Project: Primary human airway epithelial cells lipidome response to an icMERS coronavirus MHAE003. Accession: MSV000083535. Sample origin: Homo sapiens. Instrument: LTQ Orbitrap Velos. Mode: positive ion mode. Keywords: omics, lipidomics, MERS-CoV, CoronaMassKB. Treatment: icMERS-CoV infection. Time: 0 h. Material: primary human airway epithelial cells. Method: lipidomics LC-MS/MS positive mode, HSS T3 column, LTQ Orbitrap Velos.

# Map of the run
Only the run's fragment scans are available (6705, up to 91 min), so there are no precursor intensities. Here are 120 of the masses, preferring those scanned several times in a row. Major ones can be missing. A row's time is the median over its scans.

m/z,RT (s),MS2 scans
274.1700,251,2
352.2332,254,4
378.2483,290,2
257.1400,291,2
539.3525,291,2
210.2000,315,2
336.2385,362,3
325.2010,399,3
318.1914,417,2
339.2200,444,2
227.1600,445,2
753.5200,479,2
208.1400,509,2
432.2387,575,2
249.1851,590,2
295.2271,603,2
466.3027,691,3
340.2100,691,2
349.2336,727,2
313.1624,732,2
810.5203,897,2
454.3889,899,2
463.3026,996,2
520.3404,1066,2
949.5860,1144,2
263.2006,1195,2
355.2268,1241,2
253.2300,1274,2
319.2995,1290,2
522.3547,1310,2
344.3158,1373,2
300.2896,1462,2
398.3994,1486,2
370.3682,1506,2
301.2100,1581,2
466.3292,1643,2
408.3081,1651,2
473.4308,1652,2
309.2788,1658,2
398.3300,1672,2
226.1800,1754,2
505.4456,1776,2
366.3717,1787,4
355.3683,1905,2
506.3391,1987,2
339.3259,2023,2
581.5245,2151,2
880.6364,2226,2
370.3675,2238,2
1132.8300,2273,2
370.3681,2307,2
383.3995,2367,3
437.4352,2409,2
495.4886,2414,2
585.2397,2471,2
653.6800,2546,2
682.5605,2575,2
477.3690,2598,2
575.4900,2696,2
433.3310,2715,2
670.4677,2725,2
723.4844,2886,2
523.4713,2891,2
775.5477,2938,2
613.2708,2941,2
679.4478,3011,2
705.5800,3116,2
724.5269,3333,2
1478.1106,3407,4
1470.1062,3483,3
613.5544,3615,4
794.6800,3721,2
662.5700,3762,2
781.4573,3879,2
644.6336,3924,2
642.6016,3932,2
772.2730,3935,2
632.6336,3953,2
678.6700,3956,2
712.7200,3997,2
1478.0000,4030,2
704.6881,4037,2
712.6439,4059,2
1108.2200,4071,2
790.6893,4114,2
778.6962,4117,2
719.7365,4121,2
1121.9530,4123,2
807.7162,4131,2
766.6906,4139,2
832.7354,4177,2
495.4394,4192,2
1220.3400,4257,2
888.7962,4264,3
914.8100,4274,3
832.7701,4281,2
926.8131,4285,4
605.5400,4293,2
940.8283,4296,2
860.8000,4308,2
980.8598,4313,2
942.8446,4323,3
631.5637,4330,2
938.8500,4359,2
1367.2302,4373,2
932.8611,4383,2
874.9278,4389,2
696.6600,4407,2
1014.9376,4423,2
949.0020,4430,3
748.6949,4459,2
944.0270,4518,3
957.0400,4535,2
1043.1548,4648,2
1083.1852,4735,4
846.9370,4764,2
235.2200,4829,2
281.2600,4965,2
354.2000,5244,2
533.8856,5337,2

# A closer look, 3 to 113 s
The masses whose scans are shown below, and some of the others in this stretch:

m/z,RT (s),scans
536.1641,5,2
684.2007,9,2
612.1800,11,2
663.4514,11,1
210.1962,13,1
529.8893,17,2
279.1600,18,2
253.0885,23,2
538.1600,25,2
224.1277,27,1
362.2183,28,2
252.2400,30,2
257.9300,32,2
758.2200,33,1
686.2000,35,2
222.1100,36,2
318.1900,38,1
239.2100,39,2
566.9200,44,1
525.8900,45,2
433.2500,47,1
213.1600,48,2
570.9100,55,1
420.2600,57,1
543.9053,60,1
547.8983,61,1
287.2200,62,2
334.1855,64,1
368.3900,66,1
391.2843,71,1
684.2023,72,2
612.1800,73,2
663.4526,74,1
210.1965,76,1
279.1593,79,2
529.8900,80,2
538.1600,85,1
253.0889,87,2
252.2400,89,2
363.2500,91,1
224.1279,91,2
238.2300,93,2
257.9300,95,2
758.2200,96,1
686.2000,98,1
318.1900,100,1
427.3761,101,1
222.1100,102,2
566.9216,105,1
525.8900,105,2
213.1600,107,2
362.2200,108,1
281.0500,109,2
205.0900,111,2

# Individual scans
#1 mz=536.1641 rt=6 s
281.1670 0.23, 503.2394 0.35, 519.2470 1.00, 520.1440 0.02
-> Ion formula probably C26H26F4N3O3S+. A better scan would help confirm this. Much of the strong signal is not assigned to this ion.

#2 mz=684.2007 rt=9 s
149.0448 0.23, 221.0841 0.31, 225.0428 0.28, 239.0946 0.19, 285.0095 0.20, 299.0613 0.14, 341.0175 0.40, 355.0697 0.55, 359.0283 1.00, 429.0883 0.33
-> Reads as siloxane background ion. (p = 0.95)

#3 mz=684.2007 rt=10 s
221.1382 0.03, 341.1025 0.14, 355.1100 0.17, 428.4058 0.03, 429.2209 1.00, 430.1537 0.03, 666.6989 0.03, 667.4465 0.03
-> Reads as siloxane background ion. A better scan would help confirm this. (p = 0.93)

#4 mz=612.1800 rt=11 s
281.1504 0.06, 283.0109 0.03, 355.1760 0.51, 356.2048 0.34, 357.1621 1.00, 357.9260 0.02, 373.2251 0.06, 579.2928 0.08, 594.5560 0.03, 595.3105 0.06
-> Reads as siloxane background ion. A better scan would help confirm this. (p = 0.93)

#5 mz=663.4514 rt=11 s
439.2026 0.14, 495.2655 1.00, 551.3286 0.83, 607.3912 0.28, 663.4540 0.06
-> [M+H]+ of C42H63O4P, probably Tris(2,4-di-tert-butylphenyl)phosphate, CC(C)(C)c1ccc(OP(=O)(Oc2ccc(C(C)(C)C)cc2C(C)(C)C)Oc2ccc(C(C)(C)C)cc2C(C)(C)C)c(C(C)(C)C)c1. (p = 0.80). Likely class: Organic phosphoric acids and derivatives.
Assigned peaks:
  663.4540 precursor
  607.3912 C38H56O4P+
  551.3286 C34H48O4P+
  495.2655 C30H40O4P+
  439.2026 C26H32O4P+
Possible structures for C42H63O4P [M+H]+ (probability):
  Tris(2,4-di-tert-butylphenyl)phosphate, CC(C)(C)c1ccc(OP(=O)(Oc2ccc(C(C)(C)C)cc2C(C)(C)C)Oc2ccc(C(C)(C)C)cc2C(C)(C)C)c(C(C)(C)C)c1 (0.80)
  tris(3,5-ditert-butylphenyl) phosphate, CC(C)(C)c1cc(OP(=O)(Oc2cc(C(C)(C)C)cc(C(C)(C)C)c2)Oc2cc(C(C)(C)C)cc(C(C)(C)C)c2)cc(C(C)(C)C)c1 (0.04)
  none of these (0.16)

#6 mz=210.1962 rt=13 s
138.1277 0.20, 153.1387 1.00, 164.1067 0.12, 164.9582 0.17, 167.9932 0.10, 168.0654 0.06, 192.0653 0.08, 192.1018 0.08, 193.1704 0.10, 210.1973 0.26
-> Ion C12H24N3+, likely [M+H]+ of C12H23N3; structure open. A better scan would help confirm this. (p = 0.79).
Assigned peaks:
  210.1973 precursor
  193.1704 C12H21N2+
  153.1387 C9H17N2+
  138.1277 C9H16N+

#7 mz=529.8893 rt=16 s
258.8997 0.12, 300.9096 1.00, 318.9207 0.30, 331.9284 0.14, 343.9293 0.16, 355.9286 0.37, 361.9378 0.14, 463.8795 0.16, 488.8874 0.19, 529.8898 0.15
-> Reads as inorganic or metal-containing ion. (p = 0.80)

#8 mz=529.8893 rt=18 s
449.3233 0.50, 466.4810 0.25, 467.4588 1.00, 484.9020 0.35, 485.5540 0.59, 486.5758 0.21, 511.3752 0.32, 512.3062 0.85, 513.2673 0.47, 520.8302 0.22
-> Reads as inorganic or metal-containing ion. A better scan would help confirm this. (p = 0.78)

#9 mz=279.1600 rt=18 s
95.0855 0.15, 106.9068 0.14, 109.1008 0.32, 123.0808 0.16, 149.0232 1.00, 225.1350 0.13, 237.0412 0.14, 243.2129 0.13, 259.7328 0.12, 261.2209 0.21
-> Ion C16H23O4+, likely [M+H]+ of C16H22O4; structure open. (p = 0.89). Likely class: Benzene and substituted derivatives. A better scan would help confirm this.
Assigned peaks:
  149.0232 C8H5O3+
  123.0808 C8H11O+
  109.1008 C8H13+
  95.0855 C7H11+
Possible structures for C16H22O4 [M+H]+ (probability):
  Dibutyl phthalate, CCCCOC(=O)c1ccccc1C(=O)OCCCC (0.18)
  Diisobutyl phthalate, CC(C)COC(=O)c1ccccc1C(=O)OCC(C)C (0.10)
  MEHP, CCCCC(CC)COC(=O)c1ccccc1C(=O)O (0.05)
  Octyl hydrogen phthalate, CCCCCCCCOC(=O)c1ccccc1C(=O)O (0.04)
  none of these (0.63)

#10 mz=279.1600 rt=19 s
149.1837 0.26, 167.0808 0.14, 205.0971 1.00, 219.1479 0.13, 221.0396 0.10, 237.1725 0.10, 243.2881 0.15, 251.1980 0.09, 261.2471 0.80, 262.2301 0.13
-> Ion formula probably C16H23O4+. A better scan would help confirm this. Much of the strong signal is not assigned to this ion.

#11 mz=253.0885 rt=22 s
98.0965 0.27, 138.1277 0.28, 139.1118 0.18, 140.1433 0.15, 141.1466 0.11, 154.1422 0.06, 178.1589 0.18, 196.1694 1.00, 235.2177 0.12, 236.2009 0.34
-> Unassigned.

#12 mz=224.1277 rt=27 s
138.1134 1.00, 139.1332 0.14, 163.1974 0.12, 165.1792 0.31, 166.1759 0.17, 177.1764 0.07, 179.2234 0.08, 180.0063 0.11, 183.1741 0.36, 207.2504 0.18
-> Ion formula C12H18NO3+; adduct and structure open. A better scan would help confirm this. Much of the strong signal is not assigned to this ion.

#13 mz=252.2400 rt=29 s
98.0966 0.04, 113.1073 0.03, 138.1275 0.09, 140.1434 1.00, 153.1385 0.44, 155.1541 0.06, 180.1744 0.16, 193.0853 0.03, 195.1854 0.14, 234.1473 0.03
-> Ion C15H30N3+, likely [M+H]+ of C15H29N3; structure open. (p = 0.76).
Assigned peaks:
  195.1854 C12H23N2+
  180.1744 C12H22N+
  155.1541 C9H19N2+
  153.1385 C9H17N2+
  140.1434 C9H18N+
  138.1275 C9H16N+

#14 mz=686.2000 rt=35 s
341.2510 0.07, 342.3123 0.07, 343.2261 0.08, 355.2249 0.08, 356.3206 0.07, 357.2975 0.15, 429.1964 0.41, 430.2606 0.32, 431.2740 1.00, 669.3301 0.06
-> Reads as siloxane background ion. A better scan would help confirm this. (p = 0.93)

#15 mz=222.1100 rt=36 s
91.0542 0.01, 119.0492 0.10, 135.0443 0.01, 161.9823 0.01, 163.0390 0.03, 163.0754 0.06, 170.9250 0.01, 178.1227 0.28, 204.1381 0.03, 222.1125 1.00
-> Ion C12H16NO3+, likely [M+H]+ of C12H15NO3; structure open. (p = 0.87).
Assigned peaks:
  222.1125 precursor
  178.1227 C11H16NO+
  163.0754 C10H11O2+
  163.0390 C9H7O3+
  119.0492 C8H7O+
  91.0542 C7H7+

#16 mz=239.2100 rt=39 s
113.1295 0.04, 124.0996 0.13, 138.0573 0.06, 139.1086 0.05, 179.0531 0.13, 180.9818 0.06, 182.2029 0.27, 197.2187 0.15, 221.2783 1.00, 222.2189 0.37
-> Ion formula C14H27N2O+; adduct and structure open. A better scan would help confirm this. Much of the strong signal is not assigned to this ion.

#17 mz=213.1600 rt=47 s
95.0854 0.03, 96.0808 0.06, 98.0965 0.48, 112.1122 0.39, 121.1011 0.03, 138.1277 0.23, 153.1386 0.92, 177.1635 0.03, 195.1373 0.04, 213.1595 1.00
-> Ion C11H21N2O2+, likely [M+H]+ of C11H20N2O2; structure open. (p = 0.89).
Assigned peaks:
  213.1595 precursor
  153.1386 C9H17N2+
  138.1277 C9H16N+
  112.1122 C7H14N+
  98.0965 C6H12N+
  96.0808 C6H10N+

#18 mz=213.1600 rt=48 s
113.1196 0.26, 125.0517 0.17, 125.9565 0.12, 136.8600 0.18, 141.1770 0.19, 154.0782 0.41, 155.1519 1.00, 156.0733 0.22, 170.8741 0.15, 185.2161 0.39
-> Ion formula C11H21N2O2+; adduct and structure open. A better scan would help confirm this. Much of the strong signal is not assigned to this ion.

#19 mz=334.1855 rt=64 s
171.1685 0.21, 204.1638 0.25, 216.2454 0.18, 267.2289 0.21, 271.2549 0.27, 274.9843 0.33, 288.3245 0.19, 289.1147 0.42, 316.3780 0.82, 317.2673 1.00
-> Not annotated.

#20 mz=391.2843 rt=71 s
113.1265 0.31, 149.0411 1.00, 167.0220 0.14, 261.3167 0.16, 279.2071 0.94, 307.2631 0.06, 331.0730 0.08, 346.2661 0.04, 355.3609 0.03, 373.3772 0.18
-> Ion formula probably C24H39O4+. A better scan would help confirm this. Much of the strong signal is not assigned to this ion.

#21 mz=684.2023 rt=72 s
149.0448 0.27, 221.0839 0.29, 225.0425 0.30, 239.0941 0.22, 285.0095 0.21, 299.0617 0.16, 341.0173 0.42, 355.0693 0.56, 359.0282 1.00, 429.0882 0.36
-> Reads as siloxane background ion. (p = 0.95)

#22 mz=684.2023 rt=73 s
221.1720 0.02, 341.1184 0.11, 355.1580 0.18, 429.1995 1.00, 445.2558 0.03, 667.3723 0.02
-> Reads as siloxane background ion. A better scan would help confirm this. (p = 0.93)

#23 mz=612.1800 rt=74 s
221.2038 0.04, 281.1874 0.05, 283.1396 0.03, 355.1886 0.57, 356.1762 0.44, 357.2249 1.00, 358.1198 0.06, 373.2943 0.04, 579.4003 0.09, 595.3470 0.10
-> Reads as siloxane background ion. A better scan would help confirm this. (p = 0.89)

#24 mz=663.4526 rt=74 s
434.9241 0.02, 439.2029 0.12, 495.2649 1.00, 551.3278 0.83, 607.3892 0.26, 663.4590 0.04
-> [M+H]+ of C42H63O4P, probably Tris(2,4-di-tert-butylphenyl)phosphate, CC(C)(C)c1ccc(OP(=O)(Oc2ccc(C(C)(C)C)cc2C(C)(C)C)Oc2ccc(C(C)(C)C)cc2C(C)(C)C)c(C(C)(C)C)c1. (p = 0.80). Likely class: Organic phosphoric acids and derivatives.
Assigned peaks:
  663.4590 precursor
  607.3892 C38H56O4P+
  551.3278 C34H48O4P+
  495.2649 C30H40O4P+
  439.2029 C26H32O4P+
Possible structures for C42H63O4P [M+H]+ (probability):
  Tris(2,4-di-tert-butylphenyl)phosphate, CC(C)(C)c1ccc(OP(=O)(Oc2ccc(C(C)(C)C)cc2C(C)(C)C)Oc2ccc(C(C)(C)C)cc2C(C)(C)C)c(C(C)(C)C)c1 (0.80)
  tris(3,5-ditert-butylphenyl) phosphate, CC(C)(C)c1cc(OP(=O)(Oc2cc(C(C)(C)C)cc(C(C)(C)C)c2)Oc2cc(C(C)(C)C)cc(C(C)(C)C)c2)cc(C(C)(C)C)c1 (0.04)
  none of these (0.16)

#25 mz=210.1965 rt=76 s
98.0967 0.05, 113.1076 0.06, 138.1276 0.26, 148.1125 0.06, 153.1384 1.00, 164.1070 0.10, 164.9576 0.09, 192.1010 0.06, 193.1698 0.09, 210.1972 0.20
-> Ion C12H24N3+, likely [M+H]+ of C12H23N3; structure open. (p = 0.83).
Assigned peaks:
  210.1972 precursor
  193.1698 C12H21N2+
  153.1384 C9H17N2+
  138.1276 C9H16N+
  113.1076 C6H13N2+
  98.0967 C6H12N+

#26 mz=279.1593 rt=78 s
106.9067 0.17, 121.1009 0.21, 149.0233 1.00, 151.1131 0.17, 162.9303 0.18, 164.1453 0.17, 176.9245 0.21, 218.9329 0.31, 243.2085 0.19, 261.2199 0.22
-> Ion C16H23O4+, likely [M+H]+ of C16H22O4; structure open.

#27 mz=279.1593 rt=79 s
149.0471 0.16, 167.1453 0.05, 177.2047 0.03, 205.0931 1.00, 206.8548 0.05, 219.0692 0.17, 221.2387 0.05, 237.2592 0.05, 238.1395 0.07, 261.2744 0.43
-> Ion formula C16H23O4+; adduct and structure open. A better scan would help confirm this. Much of the strong signal is not assigned to this ion.

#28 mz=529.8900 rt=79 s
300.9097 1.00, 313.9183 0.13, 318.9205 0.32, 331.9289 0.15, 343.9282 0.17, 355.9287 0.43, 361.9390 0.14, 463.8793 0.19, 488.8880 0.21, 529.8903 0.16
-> Reads as inorganic or metal-containing ion. (p = 0.80)

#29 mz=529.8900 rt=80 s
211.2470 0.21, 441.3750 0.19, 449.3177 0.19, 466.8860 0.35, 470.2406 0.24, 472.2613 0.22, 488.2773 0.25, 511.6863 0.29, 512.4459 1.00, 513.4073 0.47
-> Reads as inorganic or metal-containing ion. A better scan would help confirm this. (p = 0.78)

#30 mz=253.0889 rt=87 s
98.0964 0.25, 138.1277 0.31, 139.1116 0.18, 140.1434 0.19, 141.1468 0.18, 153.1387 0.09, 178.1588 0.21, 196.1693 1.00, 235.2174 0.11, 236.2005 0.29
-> Unknown.

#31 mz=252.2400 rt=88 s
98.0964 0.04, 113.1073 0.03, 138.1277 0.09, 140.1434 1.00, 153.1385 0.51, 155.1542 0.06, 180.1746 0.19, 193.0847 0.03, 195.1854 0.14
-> Ion C15H30N3+, likely [M+H]+ of C15H29N3; structure open. (p = 0.76).
Assigned peaks:
  195.1854 C12H23N2+
  180.1746 C12H22N+
  155.1542 C9H19N2+
  153.1385 C9H17N2+
  140.1434 C9H18N+
  138.1277 C9H16N+

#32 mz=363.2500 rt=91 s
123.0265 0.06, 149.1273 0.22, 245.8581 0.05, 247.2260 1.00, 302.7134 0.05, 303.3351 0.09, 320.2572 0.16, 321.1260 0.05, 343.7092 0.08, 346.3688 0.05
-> Ion formula probably C22H35O4+. A better scan would help confirm this. (p = 0.69).
Assigned peaks:
  247.2260 C14H31O3+

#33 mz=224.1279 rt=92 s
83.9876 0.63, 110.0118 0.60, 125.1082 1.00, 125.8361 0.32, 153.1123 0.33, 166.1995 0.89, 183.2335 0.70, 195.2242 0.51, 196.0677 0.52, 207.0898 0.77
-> Ion formula C12H18NO3+; adduct and structure open. A better scan would help confirm this. Much of the strong signal is not assigned to this ion.

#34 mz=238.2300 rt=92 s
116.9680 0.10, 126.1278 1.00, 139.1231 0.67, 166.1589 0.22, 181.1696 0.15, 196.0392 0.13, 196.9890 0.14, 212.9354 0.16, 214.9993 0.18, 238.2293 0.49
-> No annotation.

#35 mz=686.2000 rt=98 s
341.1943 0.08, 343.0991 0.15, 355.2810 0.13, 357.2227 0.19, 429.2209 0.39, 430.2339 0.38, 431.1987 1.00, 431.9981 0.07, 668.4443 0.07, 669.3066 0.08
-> Reads as siloxane background ion. A better scan would help confirm this. (p = 0.93)

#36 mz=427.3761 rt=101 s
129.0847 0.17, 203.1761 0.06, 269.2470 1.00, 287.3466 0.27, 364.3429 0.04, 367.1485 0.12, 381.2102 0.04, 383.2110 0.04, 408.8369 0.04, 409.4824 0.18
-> Ion formula probably C26H51O4+. A better scan would help confirm this. (p = 0.56).
Assigned peaks:
  269.2470 C17H33O2+

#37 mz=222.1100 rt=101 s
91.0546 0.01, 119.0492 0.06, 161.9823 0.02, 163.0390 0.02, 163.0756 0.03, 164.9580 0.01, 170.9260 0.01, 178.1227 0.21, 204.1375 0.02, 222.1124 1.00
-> Ion C12H16NO3+, likely [M+H]+ of C12H15NO3; structure open. (p = 0.87).
Assigned peaks:
  222.1124 precursor
  178.1227 C11H16NO+
  163.0756 C10H11O2+
  163.0390 C9H7O3+
  119.0492 C8H7O+

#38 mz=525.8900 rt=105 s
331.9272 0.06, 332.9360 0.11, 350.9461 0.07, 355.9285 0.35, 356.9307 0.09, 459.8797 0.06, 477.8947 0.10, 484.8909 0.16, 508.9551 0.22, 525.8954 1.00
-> Reads as inorganic or metal-containing ion. (p = 0.80)

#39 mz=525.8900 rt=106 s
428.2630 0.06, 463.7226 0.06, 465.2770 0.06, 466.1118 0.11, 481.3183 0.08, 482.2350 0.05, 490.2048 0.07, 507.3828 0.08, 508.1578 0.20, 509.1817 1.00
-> Reads as inorganic or metal-containing ion. A better scan would help confirm this. (p = 0.75)

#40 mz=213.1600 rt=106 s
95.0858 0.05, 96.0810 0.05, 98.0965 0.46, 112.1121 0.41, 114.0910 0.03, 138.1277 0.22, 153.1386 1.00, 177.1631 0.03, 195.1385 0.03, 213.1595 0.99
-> Ion C11H21N2O2+, likely [M+H]+ of C11H20N2O2; structure open. (p = 0.89).
Assigned peaks:
  213.1595 precursor
  153.1386 C9H17N2+
  138.1277 C9H16N+
  112.1121 C7H14N+
  98.0965 C6H12N+
  96.0810 C6H10N+
  95.0858 C7H11+

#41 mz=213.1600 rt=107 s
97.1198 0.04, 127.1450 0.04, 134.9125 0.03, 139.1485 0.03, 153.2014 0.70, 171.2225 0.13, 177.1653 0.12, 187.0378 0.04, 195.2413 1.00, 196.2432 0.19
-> Ion formula C11H21N2O2+; adduct and structure open. A better scan would help confirm this. Much of the strong signal is not assigned to this ion.

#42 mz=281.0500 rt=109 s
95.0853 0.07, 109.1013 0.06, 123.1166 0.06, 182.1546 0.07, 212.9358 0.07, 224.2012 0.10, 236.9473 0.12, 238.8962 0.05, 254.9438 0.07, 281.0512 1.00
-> Not annotated.

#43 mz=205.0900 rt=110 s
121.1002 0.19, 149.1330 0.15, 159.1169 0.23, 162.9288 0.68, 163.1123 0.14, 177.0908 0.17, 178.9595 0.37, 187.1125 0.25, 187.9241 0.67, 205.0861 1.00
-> Not annotated.

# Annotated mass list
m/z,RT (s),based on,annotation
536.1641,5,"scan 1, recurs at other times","tentatively C26H26F4N3O3S+ (the spectrum may be mixed) (perhaps background, or a peak's tail)"
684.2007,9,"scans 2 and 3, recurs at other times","probably a siloxane background ion (perhaps background, or a peak's tail)"
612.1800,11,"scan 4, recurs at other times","probably a siloxane background ion (perhaps background, or a peak's tail)"
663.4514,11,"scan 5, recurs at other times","likely Tris(2,4-di-tert-butylphenyl)phosphate, C42H63O4P [M+H]+, usually a lab contaminant (perhaps background, or a peak's tail)"
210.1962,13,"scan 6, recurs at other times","probably C12H23N3 [M+H]+ (perhaps background, or a peak's tail)"
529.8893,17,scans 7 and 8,probably an inorganic or metal-containing ion
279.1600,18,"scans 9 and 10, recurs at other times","probably C16H22O4 [M+H]+ (perhaps background, or a peak's tail)"
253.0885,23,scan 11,no label
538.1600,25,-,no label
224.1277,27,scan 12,probably C12H18NO3+ (the spectrum may be mixed)
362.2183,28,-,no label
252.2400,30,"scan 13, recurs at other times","probably C15H29N3 [M+H]+ (perhaps background, or a peak's tail)"
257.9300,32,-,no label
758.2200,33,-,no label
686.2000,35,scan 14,probably a siloxane background ion
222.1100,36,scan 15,probably C12H15NO3 [M+H]+
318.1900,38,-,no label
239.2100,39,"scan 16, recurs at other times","probably C14H27N2O+ (the spectrum may be mixed) (perhaps background, or a peak's tail)"
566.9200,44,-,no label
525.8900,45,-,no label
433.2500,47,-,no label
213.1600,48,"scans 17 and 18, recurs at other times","probably C11H20N2O2 [M+H]+ (perhaps background, or a peak's tail)"
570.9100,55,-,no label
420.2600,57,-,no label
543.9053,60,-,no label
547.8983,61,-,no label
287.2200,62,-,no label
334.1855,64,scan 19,no label
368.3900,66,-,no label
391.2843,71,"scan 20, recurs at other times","tentatively C24H39O4+ (the spectrum may be mixed) (perhaps background, or a peak's tail)"
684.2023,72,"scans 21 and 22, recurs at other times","probably a siloxane background ion (perhaps background, or a peak's tail)"
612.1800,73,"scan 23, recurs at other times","probably a siloxane background ion (perhaps background, or a peak's tail)"
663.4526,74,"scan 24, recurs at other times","likely Tris(2,4-di-tert-butylphenyl)phosphate, C42H63O4P [M+H]+, usually a lab contaminant (perhaps background, or a peak's tail)"
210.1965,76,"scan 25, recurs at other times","probably C12H23N3 [M+H]+ (perhaps background, or a peak's tail)"
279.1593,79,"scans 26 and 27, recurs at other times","probably C16H22O4 [M+H]+ (perhaps background, or a peak's tail)"
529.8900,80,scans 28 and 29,probably an inorganic or metal-containing ion
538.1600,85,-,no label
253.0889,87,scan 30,no label
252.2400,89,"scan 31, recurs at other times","probably C15H29N3 [M+H]+ (perhaps background, or a peak's tail)"
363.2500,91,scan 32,tentatively C22H35O4+
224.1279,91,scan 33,probably C12H18NO3+ (the spectrum may be mixed)
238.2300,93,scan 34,no label
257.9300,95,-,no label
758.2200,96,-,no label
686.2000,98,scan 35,probably a siloxane background ion
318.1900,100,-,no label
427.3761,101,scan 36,tentatively C26H51O4+
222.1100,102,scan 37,probably C12H15NO3 [M+H]+
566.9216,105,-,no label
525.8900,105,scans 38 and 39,probably an inorganic or metal-containing ion
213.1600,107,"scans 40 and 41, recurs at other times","probably C11H20N2O2 [M+H]+ (perhaps background, or a peak's tail)"
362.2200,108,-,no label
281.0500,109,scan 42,no label
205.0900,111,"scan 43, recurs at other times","no label (perhaps background, or a peak's tail)"